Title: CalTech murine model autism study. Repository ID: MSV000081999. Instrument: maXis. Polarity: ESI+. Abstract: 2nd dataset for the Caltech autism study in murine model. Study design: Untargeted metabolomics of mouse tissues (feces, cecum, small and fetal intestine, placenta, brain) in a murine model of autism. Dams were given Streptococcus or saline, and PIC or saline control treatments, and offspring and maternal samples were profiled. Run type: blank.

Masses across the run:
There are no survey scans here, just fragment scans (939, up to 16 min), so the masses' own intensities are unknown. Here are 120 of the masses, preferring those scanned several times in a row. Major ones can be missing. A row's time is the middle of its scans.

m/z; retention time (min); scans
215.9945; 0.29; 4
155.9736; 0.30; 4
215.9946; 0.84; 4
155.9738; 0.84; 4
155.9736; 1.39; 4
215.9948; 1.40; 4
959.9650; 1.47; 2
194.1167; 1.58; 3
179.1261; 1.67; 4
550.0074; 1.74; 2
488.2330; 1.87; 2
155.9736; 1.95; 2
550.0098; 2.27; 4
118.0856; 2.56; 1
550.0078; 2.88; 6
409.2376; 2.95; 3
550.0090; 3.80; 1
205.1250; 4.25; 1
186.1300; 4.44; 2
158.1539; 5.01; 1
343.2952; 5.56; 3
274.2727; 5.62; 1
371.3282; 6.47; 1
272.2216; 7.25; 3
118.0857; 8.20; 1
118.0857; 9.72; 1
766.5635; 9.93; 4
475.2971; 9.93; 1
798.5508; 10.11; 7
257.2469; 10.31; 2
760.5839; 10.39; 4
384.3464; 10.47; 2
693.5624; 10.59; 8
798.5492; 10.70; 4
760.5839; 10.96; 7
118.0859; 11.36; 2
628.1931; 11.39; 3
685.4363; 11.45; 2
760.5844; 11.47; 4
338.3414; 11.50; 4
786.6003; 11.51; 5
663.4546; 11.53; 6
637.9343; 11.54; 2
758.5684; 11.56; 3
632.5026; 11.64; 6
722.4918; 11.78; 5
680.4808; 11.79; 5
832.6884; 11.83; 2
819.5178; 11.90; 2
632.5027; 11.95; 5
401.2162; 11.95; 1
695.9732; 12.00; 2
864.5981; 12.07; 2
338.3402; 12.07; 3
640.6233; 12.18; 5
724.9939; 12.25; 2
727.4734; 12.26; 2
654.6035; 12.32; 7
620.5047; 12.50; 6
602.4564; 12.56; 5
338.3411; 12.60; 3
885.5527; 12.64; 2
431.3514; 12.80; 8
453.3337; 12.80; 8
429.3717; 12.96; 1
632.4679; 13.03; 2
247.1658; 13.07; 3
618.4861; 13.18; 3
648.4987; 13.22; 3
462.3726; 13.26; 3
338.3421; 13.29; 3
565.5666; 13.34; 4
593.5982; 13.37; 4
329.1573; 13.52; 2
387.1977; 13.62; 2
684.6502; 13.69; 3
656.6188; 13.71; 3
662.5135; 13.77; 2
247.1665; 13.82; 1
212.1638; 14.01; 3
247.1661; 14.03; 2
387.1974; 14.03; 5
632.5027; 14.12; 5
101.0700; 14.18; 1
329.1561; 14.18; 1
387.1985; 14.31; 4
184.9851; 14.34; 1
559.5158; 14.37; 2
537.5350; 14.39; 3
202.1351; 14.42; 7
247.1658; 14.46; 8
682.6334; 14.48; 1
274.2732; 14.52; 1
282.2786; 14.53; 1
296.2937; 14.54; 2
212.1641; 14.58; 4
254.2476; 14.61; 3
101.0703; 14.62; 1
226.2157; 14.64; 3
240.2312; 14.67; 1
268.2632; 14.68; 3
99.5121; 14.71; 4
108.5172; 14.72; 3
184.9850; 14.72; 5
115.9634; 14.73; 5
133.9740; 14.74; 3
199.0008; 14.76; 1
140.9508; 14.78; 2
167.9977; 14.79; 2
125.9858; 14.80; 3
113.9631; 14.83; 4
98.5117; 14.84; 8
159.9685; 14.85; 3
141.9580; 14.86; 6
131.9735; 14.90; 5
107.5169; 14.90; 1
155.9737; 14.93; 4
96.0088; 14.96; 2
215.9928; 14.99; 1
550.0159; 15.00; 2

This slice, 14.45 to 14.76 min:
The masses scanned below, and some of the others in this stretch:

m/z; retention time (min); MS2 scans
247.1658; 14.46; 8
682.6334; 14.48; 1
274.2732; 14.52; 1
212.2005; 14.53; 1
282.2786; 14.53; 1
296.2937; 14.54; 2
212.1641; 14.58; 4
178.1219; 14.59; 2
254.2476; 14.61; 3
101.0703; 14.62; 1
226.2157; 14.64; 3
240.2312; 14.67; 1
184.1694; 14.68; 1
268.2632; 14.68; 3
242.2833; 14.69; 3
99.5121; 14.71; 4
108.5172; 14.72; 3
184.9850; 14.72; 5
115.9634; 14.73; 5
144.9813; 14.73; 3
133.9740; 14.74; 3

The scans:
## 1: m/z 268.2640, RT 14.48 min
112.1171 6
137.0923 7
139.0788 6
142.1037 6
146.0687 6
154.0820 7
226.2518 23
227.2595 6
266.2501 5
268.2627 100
Ion formula probably C17H34NO+. A better scan would help confirm this.

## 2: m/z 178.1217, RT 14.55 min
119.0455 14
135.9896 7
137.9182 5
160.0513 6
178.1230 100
Ion formula C11H16NO+; adduct and structure open. A better scan would help confirm this.

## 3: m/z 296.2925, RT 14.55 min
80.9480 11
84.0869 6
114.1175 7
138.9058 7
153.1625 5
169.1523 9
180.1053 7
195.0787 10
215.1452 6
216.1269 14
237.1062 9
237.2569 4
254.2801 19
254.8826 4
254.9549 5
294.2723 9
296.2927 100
Mass differences fit C2H2O to 254.2801. No confident formula. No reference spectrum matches.

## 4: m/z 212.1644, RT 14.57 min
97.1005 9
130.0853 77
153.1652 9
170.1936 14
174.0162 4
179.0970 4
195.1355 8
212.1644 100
Ion C12H22NO2+, likely [M+H]+ of C12H21NO2; structure open. Confidence 0.73.
Assigned peaks: m/z 97.1005 C7H13+ | m/z 130.0853 C6H12NO2+ loss of C6H10 | m/z 212.1644 precursor
Candidates for C12H21NO2 [M+H]+, with the chance of each: 1-cyclohexylpiperidine-2-carboxylic acid, O=C(O)C1CCCCN1C1CCCCC1, p=0.19 | 1-(cyclohexylamino)cyclopentane-1-carboxylic acid, O=C(O)C1(NC2CCCCC2)CCCC1, p=0.19 | cyclohexyl piperidine-2-carboxylate, O=C(OC1CCCCC1)C1CCCCN1, p=0.05 | none of these, p=0.57

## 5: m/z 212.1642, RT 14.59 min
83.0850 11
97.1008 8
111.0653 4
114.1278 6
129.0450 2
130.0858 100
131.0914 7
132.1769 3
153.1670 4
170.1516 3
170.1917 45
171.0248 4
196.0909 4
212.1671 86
No confident formula. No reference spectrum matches.

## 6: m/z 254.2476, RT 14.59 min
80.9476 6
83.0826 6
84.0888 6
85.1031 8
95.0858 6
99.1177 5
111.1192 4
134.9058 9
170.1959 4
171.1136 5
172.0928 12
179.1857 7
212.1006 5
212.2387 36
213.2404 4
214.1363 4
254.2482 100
Ion formula probably C16H32NO+.

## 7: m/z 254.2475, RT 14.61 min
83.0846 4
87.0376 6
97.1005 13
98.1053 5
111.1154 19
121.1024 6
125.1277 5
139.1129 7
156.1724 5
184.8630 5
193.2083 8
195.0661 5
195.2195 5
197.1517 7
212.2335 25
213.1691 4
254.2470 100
Ion formula probably C16H32NO+.

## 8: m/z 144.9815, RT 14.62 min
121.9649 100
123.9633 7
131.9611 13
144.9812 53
Likely inorganic or metal-containing ion. Confidence 0.80.

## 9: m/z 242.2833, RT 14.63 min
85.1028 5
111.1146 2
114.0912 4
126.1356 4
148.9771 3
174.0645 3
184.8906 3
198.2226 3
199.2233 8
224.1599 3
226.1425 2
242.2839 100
Ion formula probably C16H36N+.

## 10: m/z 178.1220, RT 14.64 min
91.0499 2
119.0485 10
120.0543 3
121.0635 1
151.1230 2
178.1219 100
Ion formula C11H16NO+; adduct and structure open. Confidence 0.99.
Assigned peaks: m/z 119.0485 C8H7O+ loss of C3H9N | m/z 121.0635 C8H9O+ loss of C3H7N | m/z 178.1219 precursor

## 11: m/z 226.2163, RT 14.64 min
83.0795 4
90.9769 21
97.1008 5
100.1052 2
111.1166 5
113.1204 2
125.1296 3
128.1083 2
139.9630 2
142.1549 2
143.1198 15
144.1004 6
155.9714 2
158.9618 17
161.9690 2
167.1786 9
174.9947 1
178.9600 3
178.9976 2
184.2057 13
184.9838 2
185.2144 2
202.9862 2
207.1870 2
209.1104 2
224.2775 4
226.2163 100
Ion formula C14H28NO+; adduct and structure open. A better scan would help confirm this.

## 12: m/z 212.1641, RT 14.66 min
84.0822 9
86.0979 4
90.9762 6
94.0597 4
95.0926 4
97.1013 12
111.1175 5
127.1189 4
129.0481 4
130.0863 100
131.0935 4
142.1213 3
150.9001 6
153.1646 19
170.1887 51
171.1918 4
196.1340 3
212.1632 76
Ion formula C12H22NO2+; adduct and structure open. A better scan would help confirm this. Confidence 0.97.
Assigned peaks: m/z 97.1013 C7H13+ | m/z 111.1175 C8H15+ | m/z 130.0863 C6H12NO2+ loss of C6H10 | m/z 153.1646 C11H21+ loss of CHNO2 | m/z 212.1632 precursor
Candidates for C12H21NO2 [M+H]+, with the chance of each: 1-cyclohexylpiperidine-2-carboxylic acid, O=C(O)C1CCCCN1C1CCCCC1, p=0.22 | 1-(cyclohexylamino)cyclopentane-1-carboxylic acid, O=C(O)C1(NC2CCCCC2)CCCC1, p=0.18 | cyclohexyl piperidine-2-carboxylate, O=C(OC1CCCCC1)C1CCCCN1, p=0.04 | none of these, p=0.56

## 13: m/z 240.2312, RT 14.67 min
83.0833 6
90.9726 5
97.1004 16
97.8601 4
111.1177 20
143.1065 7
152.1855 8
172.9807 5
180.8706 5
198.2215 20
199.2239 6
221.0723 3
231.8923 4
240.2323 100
Ion formula C15H30NO+; adduct and structure open. Confidence 0.92.
Assigned peaks: m/z 97.1004 C7H13+ | m/z 111.1177 C8H15+ | m/z 198.2215 C13H28N+ loss of C2H2O | m/z 240.2323 precursor

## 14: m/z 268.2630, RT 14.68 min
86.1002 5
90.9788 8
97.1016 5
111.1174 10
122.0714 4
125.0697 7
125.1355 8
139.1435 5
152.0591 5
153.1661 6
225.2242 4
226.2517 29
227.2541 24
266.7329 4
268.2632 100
Ion formula probably C17H34NO+.

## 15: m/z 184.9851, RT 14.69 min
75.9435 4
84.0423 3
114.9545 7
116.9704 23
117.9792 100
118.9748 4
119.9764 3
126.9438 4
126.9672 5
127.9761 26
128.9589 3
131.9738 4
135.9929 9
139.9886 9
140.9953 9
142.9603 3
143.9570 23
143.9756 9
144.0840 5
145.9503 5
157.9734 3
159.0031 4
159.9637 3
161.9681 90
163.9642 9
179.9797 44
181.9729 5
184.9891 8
Likely inorganic or metal-containing ion. Confidence 0.80.

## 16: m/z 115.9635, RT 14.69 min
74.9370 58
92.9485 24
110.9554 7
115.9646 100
Likely inorganic or metal-containing ion. Confidence 0.80.

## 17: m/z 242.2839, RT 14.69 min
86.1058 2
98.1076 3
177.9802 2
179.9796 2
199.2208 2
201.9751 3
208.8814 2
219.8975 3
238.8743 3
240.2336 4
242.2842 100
Ion formula probably C16H36N+.

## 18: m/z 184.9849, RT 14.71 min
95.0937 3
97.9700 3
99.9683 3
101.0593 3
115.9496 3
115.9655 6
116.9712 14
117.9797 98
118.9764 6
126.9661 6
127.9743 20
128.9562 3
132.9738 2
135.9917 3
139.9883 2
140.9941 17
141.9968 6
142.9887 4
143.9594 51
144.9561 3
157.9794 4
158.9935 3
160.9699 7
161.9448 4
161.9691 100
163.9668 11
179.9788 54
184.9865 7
Likely inorganic or metal-containing ion. Confidence 0.80.

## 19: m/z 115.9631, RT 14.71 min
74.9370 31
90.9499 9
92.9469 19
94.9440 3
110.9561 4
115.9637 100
Likely inorganic or metal-containing ion. Confidence 0.80.

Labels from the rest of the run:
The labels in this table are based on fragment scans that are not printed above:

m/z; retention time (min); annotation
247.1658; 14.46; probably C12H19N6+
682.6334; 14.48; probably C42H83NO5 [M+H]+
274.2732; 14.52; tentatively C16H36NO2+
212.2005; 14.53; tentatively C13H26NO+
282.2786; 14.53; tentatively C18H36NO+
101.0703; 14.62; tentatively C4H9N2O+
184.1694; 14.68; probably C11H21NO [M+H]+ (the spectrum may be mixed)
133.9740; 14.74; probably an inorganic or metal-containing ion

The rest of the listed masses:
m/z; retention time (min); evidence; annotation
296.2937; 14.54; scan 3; not assigned
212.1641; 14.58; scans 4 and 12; probably C12H21NO2 [M+H]+
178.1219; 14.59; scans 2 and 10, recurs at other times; probably C11H16NO+ (perhaps background, or a peak's tail)
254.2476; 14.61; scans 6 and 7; tentatively C16H32NO+
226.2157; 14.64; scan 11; probably C14H28NO+
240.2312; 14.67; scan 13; C15H30NO+
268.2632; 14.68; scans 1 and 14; tentatively C17H34NO+
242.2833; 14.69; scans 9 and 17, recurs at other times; tentatively C16H36N+ (perhaps background, or a peak's tail)
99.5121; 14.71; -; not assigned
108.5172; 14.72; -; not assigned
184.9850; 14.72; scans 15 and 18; probably an inorganic or metal-containing ion
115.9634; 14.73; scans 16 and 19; probably an inorganic or metal-containing ion
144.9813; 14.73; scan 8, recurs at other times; probably an inorganic or metal-containing ion (perhaps background, or a peak's tail)